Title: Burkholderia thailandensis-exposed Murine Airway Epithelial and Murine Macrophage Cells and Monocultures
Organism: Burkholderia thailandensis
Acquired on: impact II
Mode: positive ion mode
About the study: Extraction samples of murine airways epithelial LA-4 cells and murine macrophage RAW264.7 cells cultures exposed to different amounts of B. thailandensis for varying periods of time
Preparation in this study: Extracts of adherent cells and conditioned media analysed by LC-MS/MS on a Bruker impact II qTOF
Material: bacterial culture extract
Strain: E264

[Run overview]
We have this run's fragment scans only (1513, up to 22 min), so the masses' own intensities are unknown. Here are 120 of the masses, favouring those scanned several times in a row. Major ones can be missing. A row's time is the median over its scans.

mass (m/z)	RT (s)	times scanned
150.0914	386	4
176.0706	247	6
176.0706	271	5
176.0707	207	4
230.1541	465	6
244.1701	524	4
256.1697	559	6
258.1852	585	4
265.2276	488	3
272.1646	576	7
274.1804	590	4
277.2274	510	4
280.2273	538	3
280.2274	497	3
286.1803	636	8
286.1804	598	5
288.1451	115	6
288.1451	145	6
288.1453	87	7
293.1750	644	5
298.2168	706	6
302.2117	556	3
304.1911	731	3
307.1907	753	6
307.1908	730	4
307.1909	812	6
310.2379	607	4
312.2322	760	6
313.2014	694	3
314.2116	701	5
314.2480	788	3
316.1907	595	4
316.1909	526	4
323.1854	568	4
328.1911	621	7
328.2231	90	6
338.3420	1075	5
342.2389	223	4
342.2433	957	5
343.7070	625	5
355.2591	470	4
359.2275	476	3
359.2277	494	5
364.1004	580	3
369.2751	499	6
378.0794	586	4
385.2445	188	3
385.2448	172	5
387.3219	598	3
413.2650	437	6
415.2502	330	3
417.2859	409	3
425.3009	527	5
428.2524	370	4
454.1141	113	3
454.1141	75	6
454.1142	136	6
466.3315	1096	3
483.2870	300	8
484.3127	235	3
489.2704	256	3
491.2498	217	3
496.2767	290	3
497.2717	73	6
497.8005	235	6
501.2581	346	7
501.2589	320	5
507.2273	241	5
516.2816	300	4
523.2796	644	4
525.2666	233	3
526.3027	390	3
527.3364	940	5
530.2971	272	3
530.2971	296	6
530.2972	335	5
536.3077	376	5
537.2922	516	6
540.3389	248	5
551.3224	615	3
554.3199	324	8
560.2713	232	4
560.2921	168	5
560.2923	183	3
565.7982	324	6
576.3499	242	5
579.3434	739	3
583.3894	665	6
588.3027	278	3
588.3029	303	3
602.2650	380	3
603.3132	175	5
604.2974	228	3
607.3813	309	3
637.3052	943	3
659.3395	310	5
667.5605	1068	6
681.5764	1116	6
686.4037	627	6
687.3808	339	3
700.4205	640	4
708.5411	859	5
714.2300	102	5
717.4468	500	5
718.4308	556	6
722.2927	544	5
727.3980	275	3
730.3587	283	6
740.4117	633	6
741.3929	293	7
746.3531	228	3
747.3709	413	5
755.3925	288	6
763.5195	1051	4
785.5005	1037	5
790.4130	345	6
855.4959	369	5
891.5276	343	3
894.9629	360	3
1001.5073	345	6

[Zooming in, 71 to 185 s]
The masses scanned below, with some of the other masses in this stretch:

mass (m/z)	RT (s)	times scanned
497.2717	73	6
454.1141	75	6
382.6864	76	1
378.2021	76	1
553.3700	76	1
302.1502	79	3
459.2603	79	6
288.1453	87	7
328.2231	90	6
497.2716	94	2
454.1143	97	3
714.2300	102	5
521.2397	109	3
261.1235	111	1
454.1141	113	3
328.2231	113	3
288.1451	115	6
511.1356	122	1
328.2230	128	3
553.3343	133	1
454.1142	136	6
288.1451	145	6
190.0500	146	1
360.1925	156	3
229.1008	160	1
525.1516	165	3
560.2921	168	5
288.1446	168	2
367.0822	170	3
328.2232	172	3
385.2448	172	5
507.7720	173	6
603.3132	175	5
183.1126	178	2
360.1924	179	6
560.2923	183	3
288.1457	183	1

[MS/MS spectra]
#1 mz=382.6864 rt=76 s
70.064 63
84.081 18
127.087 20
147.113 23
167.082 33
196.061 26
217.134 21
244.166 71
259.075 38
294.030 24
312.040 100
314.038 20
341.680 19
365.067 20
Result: Small ions: 167.082 C8H11N2O2+, 147.113 C6H15N2O2+, 127.087 C6H11N2O+, 84.081 C5H10N+. Often a marker: 84.081 (lysine or pipecolate immonium); isomers are possible. Formula: undetermined. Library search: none.

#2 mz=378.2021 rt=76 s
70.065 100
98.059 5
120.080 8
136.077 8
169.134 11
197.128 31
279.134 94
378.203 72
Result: [M+H]+ of C19H27N3O5; a weak lead is Val-Pro-Tyr, CC(C)C(N)C(=O)N1CCCC1C(=O)NC(Cc1ccc(O)cc1)C(=O)O or something close to it. Estimated probability 0.67.
Peaks:
  m/z 70.065 C4H8N+
  m/z 98.059 C5H8NO+
  m/z 120.080 C8H10N+
  m/z 169.134 C9H17N2O+
  m/z 197.128 C10H17N2O2+
  m/z 279.134 C14H19N2O4+
  m/z 378.203 C19H28N3O5+ (precursor)

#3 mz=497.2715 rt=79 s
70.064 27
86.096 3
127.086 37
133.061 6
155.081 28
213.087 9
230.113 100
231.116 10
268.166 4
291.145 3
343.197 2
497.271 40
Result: [M+H]+ of C22H36N6O7; a weak lead is CCC(C)C(NC(=O)C1CCCN1C(=O)CN)C(=O)N1CCCC1C(=O)NC(CC(N)=O)C(=O)O or something close to it. Estimated probability 0.52.
Ranked candidates for C22H36N6O7 [M+H]+:
  CCC(C)C(NC(=O)C1CCCN1C(=O)CN)C(=O)N1CCCC1C(=O)NC(CC(N)=O)C(=O)O (20%)
  CC(C)CC(NC(=O)C1CCCN1C(=O)CN)C(=O)N1CCCC1C(=O)NC(CC(N)=O)C(=O)O (in silico) (6%)
  something else (74%)
Peaks:
  m/z 70.064 C4H8N+
  m/z 127.086 C6H11N2O+
  m/z 133.061 C4H9N2O3+
  m/z 155.081 C7H11N2O2+
  m/z 213.087 C9H13N2O4+
  m/z 230.113 C9H16N3O4+
  m/z 497.271 C22H37N6O7+ (precursor)

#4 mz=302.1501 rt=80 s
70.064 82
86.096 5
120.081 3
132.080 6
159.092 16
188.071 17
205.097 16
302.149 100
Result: [M+H]+ of C16H19N3O3; a weak lead is prolyltryptophan, O=C(O)C(Cc1c[nH]c2ccccc12)NC(=O)C1CCCN1 or something close to it. Estimated probability 0.66.
Peaks:
  m/z 70.064 C4H8N+
  m/z 86.096 C5H12N+
  m/z 120.081 C8H10N+
  m/z 132.080 C9H10N+
  m/z 159.092 C10H11N2+
  m/z 188.071 C11H10NO2+
  m/z 205.097 C11H13N2O2+
  m/z 302.149 C16H20N3O3+ (precursor)

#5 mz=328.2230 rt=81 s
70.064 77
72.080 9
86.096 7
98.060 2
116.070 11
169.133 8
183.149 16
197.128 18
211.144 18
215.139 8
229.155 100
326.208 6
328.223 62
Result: [M+H]+ of C16H29N3O4; a weak lead is Diprotin B, CC(C)CC(NC(=O)C1CCCN1C(=O)C(N)C(C)C)C(=O)O or something close to it. Estimated probability 0.52.
Ranked candidates for C16H29N3O4 [M+H]+:
  Diprotin B, CC(C)CC(NC(=O)C1CCCN1C(=O)C(N)C(C)C)C(=O)O (30%)
  CCC(C)C(NC(=O)C1CCCN1C(=O)C(N)C(C)C)C(=O)O (11%)
  something else (59%)
Peaks:
  m/z 70.064 C4H8N+
  m/z 72.080 C4H10N+
  m/z 86.096 C5H12N+
  m/z 116.070 C5H10NO2+
  m/z 169.133 C9H17N2O+
  m/z 183.149 C10H19N2O+
  m/z 197.128 C10H17N2O2+
  m/z 211.144 C11H19N2O2+
  m/z 215.139 C10H19N2O3+
  m/z 229.155 C11H21N2O3+
  m/z 328.223 C16H30N3O4+ (precursor)

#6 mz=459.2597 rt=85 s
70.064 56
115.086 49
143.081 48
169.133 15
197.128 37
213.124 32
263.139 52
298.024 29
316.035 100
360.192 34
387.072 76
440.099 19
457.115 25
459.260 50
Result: Ion C24H35N4O5+, likely [M+H]+ of C24H34N4O5; structure open. Estimated probability 0.98. Likely class: Polypeptides.
Ranked candidates for C24H34N4O5 [M+H]+:
  CC(C)C(N)C(=O)N1CCCC1C(=O)N1CCCC1C(=O)NC(Cc1ccccc1)C(=O)O (in silico) (18%)
  something else (82%)
Peaks:
  m/z 70.064 C4H8N+
  m/z 115.086 C5H11N2O+
  m/z 143.081 C6H11N2O2+
  m/z 169.133 C9H17N2O+
  m/z 197.128 C10H17N2O2+
  m/z 213.124 C10H17N2O3+
  m/z 263.139 C14H19N2O3+
  m/z 360.192 C19H26N3O4+
  m/z 459.260 C24H35N4O5+ (precursor)

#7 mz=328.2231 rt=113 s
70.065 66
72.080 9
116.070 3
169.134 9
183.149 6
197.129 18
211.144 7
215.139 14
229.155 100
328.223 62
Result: [M+H]+ of C16H29N3O4; a weak lead is Diprotin B, CC(C)CC(NC(=O)C1CCCN1C(=O)C(N)C(C)C)C(=O)O or something close to it. Estimated probability 0.52.
Ranked candidates for C16H29N3O4 [M+H]+:
  Diprotin B, CC(C)CC(NC(=O)C1CCCN1C(=O)C(N)C(C)C)C(=O)O (30%)
  CCC(C)C(NC(=O)C1CCCN1C(=O)C(N)C(C)C)C(=O)O (11%)
  something else (59%)
Peaks:
  m/z 70.065 C4H8N+
  m/z 72.080 C4H10N+
  m/z 169.134 C9H17N2O+
  m/z 183.149 C10H19N2O+
  m/z 197.129 C10H17N2O2+
  m/z 211.144 C11H19N2O2+
  m/z 215.139 C10H19N2O3+
  m/z 229.155 C11H21N2O3+
  m/z 328.223 C16H30N3O4+ (precursor)

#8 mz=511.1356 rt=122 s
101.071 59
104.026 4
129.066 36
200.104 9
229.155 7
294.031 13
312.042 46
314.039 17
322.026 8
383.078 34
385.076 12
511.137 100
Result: Small ions: 129.066 C5H9N2O2+, 101.071 C4H9N2O+. Formula: undetermined. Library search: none.

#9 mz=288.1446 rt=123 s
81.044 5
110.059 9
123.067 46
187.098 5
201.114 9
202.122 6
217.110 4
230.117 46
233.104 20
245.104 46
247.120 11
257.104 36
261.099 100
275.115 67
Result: Small ions: 123.067 C5H7N4+, 81.044 C4H5N2+. Formula: undetermined. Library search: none.

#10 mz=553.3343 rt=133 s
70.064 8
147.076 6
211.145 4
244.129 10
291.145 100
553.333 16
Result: Best ion formula, uncertain: C26H45N6O7+. This spectrum alone may not be enough to confirm it. Estimated probability 0.69.
Ranked candidates for C26H44N6O7 [M+H]+:
  CC(C)CC(N)C(=O)N1CCCC1C(=O)NC(C(=O)N1CCCC1C(=O)NC(CCC(N)=O)C(=O)O)C(C)C (22%)
  something else (78%)
Peaks:
  m/z 70.064 C4H8N+
  m/z 147.076 C5H11N2O3+
  m/z 244.129 C10H18N3O4+
  m/z 291.145 C14H19N4O3+
  m/z 553.333 C26H45N6O7+ (precursor)

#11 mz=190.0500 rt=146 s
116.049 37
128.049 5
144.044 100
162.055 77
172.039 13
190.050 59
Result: Likely Kynurenic acid, O=C(O)c1cc(=O)c2ccccc2[nH]1 (C10H7NO3, [M+H]+). Estimated probability 0.76. Likely class: Quinolines and derivatives.
Ranked candidates for C10H7NO3 [M+H]+:
  Kynurenic acid, O=C(O)c1cc(=O)c2ccccc2[nH]1 (76%)
  8-hydroxy-2-quinolinecarboxylic acid, O=C(O)c1ccc2cccc(O)c2n1 (5%)
  something else (19%)
Peaks:
  m/z 116.049 C8H6N+
  m/z 128.049 C9H6N+
  m/z 144.044 C9H6NO+
  m/z 162.055 C9H8NO2+
  m/z 172.039 C10H6NO2+
  m/z 190.050 C10H8NO3+ (precursor)

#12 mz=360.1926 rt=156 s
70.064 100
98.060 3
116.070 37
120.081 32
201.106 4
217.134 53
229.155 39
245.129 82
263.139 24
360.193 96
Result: Small ions: 120.081 C8H10N+, 116.070 C5H10NO2+. Often a marker: 120.081 (phenylalanine immonium); isomers are possible. Formula: undetermined. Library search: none.

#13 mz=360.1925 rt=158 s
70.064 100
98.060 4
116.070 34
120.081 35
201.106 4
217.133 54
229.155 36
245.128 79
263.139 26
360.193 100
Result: Small ions: 120.081 C8H10N+, 116.070 C5H10NO2+. Often a marker: 120.081 (phenylalanine immonium); isomers are possible. Formula: undetermined. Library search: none.

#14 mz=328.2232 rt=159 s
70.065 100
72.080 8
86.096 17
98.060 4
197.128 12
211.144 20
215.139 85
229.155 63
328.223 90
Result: Ion C16H30N3O4+, likely [M+H]+ of C16H29N3O4; structure open. Estimated probability 0.98.
Ranked candidates for C16H29N3O4 [M+H]+:
  Ile-Pro-Val, CCC(C)C(N)C(=O)N1CCCC1C(=O)NC(C(=O)O)C(C)C (28%)
  Leu-Pro-Val, CC(C)CC(N)C(=O)N1CCCC1C(=O)NC(C(=O)O)C(C)C (10%)
  CCC(C)C(NC(=O)C1CCCN1C(=O)C(N)C(C)C)C(=O)O (3%)
  something else (59%)
Peaks:
  m/z 70.065 C4H8N+
  m/z 72.080 C4H10N+
  m/z 86.096 C5H12N+
  m/z 98.060 C5H8NO+
  m/z 197.128 C10H17N2O2+
  m/z 211.144 C11H19N2O2+
  m/z 215.139 C10H19N2O3+
  m/z 229.155 C11H21N2O3+
  m/z 328.223 C16H30N3O4+ (precursor)

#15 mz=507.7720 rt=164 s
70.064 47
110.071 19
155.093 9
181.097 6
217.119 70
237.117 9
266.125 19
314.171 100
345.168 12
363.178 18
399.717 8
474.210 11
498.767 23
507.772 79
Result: Small ions: 155.093 C6H11N4O+, 110.071 C5H8N3+. Often a marker: 110.071 (histidine immonium); isomers are possible. Formula: undetermined. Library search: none.

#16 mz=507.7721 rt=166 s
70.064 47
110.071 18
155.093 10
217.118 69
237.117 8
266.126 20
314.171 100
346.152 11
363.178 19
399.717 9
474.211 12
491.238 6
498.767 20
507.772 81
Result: Small ions: 155.093 C6H11N4O+, 110.071 C5H8N3+. Often a marker: 110.071 (histidine immonium); isomers are possible. Formula: undetermined. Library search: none.

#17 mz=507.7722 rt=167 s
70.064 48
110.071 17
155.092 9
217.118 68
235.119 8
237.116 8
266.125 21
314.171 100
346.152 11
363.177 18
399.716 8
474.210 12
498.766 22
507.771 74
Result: Small ions: 155.092 C6H11N4O+. Formula: undetermined. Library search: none.

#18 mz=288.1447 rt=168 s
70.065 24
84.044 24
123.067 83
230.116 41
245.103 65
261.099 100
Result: Small ions: 123.067 C5H7N4+, 84.044 C4H6NO+. Often a marker: 84.044 (glutamate or glutamine fragment); isomers are possible. Formula: undetermined. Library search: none.

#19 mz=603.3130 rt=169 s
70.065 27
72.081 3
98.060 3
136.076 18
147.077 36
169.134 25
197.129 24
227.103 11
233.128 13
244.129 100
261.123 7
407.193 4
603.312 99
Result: Likely CC(C)C(N)C(=O)N1CCCC1C(=O)NC(Cc1ccc(O)cc1)C(=O)N1CCCC1C(=O)NC(CCC(N)=O)C(=O)O or a close isomer (C29H42N6O8, [M+H]+). Estimated probability 0.79. Likely class: Polypeptides.
Peaks:
  m/z 70.065 C4H8N+
  m/z 136.076 C8H10NO+
  m/z 147.077 C5H11N2O3+
  m/z 169.134 C9H17N2O+
  m/z 197.129 C10H17N2O2+
  m/z 227.103 C10H15N2O4+
  m/z 233.128 C13H17N2O2+
  m/z 244.129 C10H18N3O4+
  m/z 261.123 C14H17N2O3+
  m/z 407.193 C19H27N4O6+
  m/z 603.312 C29H43N6O8+ (precursor)

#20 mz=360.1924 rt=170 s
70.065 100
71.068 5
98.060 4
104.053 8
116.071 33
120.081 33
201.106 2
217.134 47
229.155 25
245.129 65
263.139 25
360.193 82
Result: Small ions: 120.081 C8H10N+, 116.071 C5H10NO2+. Often a marker: 120.081 (phenylalanine immonium); isomers are possible. Formula: undetermined. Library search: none.

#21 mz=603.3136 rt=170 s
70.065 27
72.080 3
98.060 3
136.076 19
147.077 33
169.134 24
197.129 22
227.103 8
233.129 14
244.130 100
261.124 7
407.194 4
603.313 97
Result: Likely CC(C)C(N)C(=O)N1CCCC1C(=O)NC(Cc1ccc(O)cc1)C(=O)N1CCCC1C(=O)NC(CCC(N)=O)C(=O)O or a close isomer (C29H42N6O8, [M+H]+). Estimated probability 0.79.
Peaks:
  m/z 70.065 C4H8N+
  m/z 136.076 C8H10NO+
  m/z 147.077 C5H11N2O3+
  m/z 169.134 C9H17N2O+
  m/z 197.129 C10H17N2O2+
  m/z 227.103 C10H15N2O4+
  m/z 233.129 C13H17N2O2+
  m/z 244.130 C10H18N3O4+
  m/z 261.124 C14H17N2O3+
  m/z 603.313 C29H43N6O8+ (precursor)

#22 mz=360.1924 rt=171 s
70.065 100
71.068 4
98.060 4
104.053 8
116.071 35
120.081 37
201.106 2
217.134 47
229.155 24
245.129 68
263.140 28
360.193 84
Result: Small ions: 120.081 C8H10N+, 116.071 C5H10NO2+. Often a marker: 120.081 (phenylalanine immonium); isomers are possible. Formula: undetermined. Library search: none.

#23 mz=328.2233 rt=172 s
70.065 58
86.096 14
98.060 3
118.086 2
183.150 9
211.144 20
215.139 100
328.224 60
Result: Ion C16H30N3O4+, likely [M+H]+ of C16H29N3O4; structure open. Estimated probability 0.97.
Ranked candidates for C16H29N3O4 [M+H]+:
  Ile-Pro-Val, CCC(C)C(N)C(=O)N1CCCC1C(=O)NC(C(=O)O)C(C)C (28%)
  Leu-Pro-Val, CC(C)CC(N)C(=O)N1CCCC1C(=O)NC(C(=O)O)C(C)C (10%)
  CCC(C)C(NC(=O)C1CCCN1C(=O)C(N)C(C)C)C(=O)O (3%)
  something else (59%)
Peaks:
  m/z 70.065 C4H8N+
  m/z 86.096 C5H12N+
  m/z 183.150 C10H19N2O+
  m/z 211.144 C11H19N2O2+
  m/z 215.139 C10H19N2O3+
  m/z 328.224 C16H30N3O4+ (precursor)

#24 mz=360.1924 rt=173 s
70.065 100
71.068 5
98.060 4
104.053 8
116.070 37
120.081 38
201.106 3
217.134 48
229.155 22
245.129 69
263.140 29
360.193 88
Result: Small ions: 120.081 C8H10N+, 116.070 C5H10NO2+. Often a marker: 120.081 (phenylalanine immonium); isomers are possible. Formula: undetermined. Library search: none.

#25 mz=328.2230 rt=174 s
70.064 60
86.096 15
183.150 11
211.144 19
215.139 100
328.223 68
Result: Ion C16H30N3O4+, likely [M+H]+ of C16H29N3O4; structure open. Estimated probability 0.97.
Ranked candidates for C16H29N3O4 [M+H]+:
  Ile-Pro-Val, CCC(C)C(N)C(=O)N1CCCC1C(=O)NC(C(=O)O)C(C)C (28%)
  Leu-Pro-Val, CC(C)CC(N)C(=O)N1CCCC1C(=O)NC(C(=O)O)C(C)C (10%)
  CCC(C)C(NC(=O)C1CCCN1C(=O)C(N)C(C)C)C(=O)O (3%)
  something else (59%)
Peaks:
  m/z 70.064 C4H8N+
  m/z 86.096 C5H12N+
  m/z 183.150 C10H19N2O+
  m/z 211.144 C11H19N2O2+
  m/z 215.139 C10H19N2O3+
  m/z 328.223 C16H30N3O4+ (precursor)

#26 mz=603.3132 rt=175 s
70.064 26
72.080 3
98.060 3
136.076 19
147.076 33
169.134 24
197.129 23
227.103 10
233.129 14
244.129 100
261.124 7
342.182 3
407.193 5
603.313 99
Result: Likely CC(C)C(N)C(=O)N1CCCC1C(=O)NC(Cc1ccc(O)cc1)C(=O)N1CCCC1C(=O)NC(CCC(N)=O)C(=O)O or a close isomer (C29H42N6O8, [M+H]+). Estimated probability 0.79.
Peaks:
  m/z 70.064 C4H8N+
  m/z 136.076 C8H10NO+
  m/z 147.076 C5H11N2O3+
  m/z 169.134 C9H17N2O+
  m/z 197.129 C10H17N2O2+
  m/z 227.103 C10H15N2O4+
  m/z 233.129 C13H17N2O2+
  m/z 244.129 C10H18N3O4+
  m/z 261.124 C14H17N2O3+
  m/z 407.193 C19H27N4O6+
  m/z 603.313 C29H43N6O8+ (precursor)

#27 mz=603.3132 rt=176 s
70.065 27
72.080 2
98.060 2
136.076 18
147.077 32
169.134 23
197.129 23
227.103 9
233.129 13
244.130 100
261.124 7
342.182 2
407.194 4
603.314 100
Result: Likely CC(C)C(N)C(=O)N1CCCC1C(=O)NC(Cc1ccc(O)cc1)C(=O)N1CCCC1C(=O)NC(CCC(N)=O)C(=O)O or a close isomer (C29H42N6O8, [M+H]+). Estimated probability 0.79.
Peaks:
  m/z 70.065 C4H8N+
  m/z 136.076 C8H10NO+
  m/z 147.077 C5H11N2O3+
  m/z 169.134 C9H17N2O+
  m/z 197.129 C10H17N2O2+
  m/z 233.129 C13H17N2O2+
  m/z 244.130 C10H18N3O4+
  m/z 261.124 C14H17N2O3+
  m/z 603.314 C29H43N6O8+ (precursor)

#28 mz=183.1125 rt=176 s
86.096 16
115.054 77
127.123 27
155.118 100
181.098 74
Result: Best ion formula, uncertain: C9H15N2O2+. A better scan would help confirm this.

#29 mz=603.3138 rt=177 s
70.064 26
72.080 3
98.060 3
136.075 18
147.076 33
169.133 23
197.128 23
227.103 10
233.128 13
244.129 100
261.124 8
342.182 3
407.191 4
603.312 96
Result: Likely CC(C)C(N)C(=O)N1CCCC1C(=O)NC(Cc1ccc(O)cc1)C(=O)N1CCCC1C(=O)NC(CCC(N)=O)C(=O)O or a close isomer (C29H42N6O8, [M+H]+). Estimated probability 0.79. Likely class: Polypeptides.
Peaks:
  m/z 70.064 C4H8N+
  m/z 136.075 C8H10NO+
  m/z 147.076 C5H11N2O3+
  m/z 169.133 C9H17N2O+
  m/z 197.128 C10H17N2O2+
  m/z 227.103 C10H15N2O4+
  m/z 233.128 C13H17N2O2+
  m/z 244.129 C10H18N3O4+
  m/z 261.124 C14H17N2O3+
  m/z 603.312 C29H43N6O8+ (precursor)

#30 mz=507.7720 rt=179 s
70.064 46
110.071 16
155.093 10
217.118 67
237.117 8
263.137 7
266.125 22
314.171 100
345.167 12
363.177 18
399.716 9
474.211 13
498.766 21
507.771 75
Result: Small ions: 155.093 C6H11N4O+, 110.071 C5H8N3+. Often a marker: 110.071 (histidine immonium); isomers are possible. Formula: undetermined. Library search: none.

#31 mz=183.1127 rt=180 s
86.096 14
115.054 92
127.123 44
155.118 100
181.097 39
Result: Ion C9H15N2O2+, likely [M+H]+ of C9H14N2O2; structure open. Estimated probability 0.88.
Peaks:
  m/z 86.096 C5H12N+
  m/z 127.123 C7H15N2+
  m/z 155.118 C8H15N2O+

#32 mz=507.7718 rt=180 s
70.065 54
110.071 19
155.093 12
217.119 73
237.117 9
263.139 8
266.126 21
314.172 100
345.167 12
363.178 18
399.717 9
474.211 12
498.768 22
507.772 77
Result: Small ions: 155.093 C6H11N4O+, 110.071 C5H8N3+. Often a marker: 110.071 (histidine immonium); isomers are possible. Formula: undetermined. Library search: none.

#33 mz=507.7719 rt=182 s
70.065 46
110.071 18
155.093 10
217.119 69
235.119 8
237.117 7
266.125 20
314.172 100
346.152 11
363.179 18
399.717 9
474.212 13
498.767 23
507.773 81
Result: Small ions: 155.093 C6H11N4O+, 110.071 C5H8N3+, 70.065 C4H8N+. Often a marker: 110.071 (histidine immonium), 70.065 (proline immonium); isomers are possible. Formula: undetermined. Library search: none.

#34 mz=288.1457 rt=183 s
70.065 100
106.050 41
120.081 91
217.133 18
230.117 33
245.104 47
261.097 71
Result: Small ions: 120.081 C8H10N+, 106.050 C3H8NO3+. Often a marker: 120.081 (phenylalanine immonium); isomers are possible. Formula: undetermined. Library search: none.

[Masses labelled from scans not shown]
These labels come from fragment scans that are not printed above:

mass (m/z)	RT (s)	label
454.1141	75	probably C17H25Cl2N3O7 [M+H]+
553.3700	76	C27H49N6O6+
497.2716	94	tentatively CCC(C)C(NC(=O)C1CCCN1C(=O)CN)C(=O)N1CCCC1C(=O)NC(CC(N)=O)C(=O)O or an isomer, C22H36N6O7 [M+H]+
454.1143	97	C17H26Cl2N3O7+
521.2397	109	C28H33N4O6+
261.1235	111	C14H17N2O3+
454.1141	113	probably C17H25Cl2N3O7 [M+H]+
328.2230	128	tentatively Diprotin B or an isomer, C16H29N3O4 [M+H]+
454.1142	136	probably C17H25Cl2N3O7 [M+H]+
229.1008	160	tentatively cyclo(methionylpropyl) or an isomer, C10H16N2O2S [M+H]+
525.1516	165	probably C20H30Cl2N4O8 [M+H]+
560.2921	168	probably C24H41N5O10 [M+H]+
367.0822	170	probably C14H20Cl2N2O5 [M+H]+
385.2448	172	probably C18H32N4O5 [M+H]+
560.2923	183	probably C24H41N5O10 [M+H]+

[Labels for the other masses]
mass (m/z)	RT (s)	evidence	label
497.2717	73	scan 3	tentatively CCC(C)C(NC(=O)C1CCCN1C(=O)CN)C(=O)N1CCCC1C(=O)NC(CC(N)=O)C(=O)O or an isomer, C22H36N6O7 [M+H]+
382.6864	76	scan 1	unassigned
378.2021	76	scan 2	tentatively Val-Pro-Tyr or an isomer, C19H27N3O5 [M+H]+
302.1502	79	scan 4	tentatively prolyltryptophan or an isomer, C16H19N3O3 [M+H]+
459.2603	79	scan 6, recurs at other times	probably C24H34N4O5 [M+H]+ (perhaps background, or a peak's tail)
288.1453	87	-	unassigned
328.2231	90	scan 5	tentatively Diprotin B or an isomer, C16H29N3O4 [M+H]+
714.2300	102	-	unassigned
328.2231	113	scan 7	tentatively Diprotin B or an isomer, C16H29N3O4 [M+H]+
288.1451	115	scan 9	unassigned
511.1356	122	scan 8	unassigned
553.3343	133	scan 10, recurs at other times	tentatively C26H45N6O7+ (perhaps background, or a peak's tail)
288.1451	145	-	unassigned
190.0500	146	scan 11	likely Kynurenic acid, C10H7NO3 [M+H]+
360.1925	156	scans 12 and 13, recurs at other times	unassigned (perhaps background, or a peak's tail)
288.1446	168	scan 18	unassigned
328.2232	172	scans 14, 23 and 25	probably C16H29N3O4 [M+H]+
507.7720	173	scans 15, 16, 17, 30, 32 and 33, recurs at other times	unassigned (perhaps background, or a peak's tail)
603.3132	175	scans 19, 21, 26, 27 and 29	likely CC(C)C(N)C(=O)N1CCCC1C(=O)NC(Cc1ccc(O)cc1)C(=O)N1CCCC1C(=O)NC(CCC(N)=O)C(=O)O or an isomer, C29H42N6O8 [M+H]+
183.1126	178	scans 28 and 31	probably C9H14N2O2 [M+H]+
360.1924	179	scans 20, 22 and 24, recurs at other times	unassigned (perhaps background, or a peak's tail)
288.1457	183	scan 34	unassigned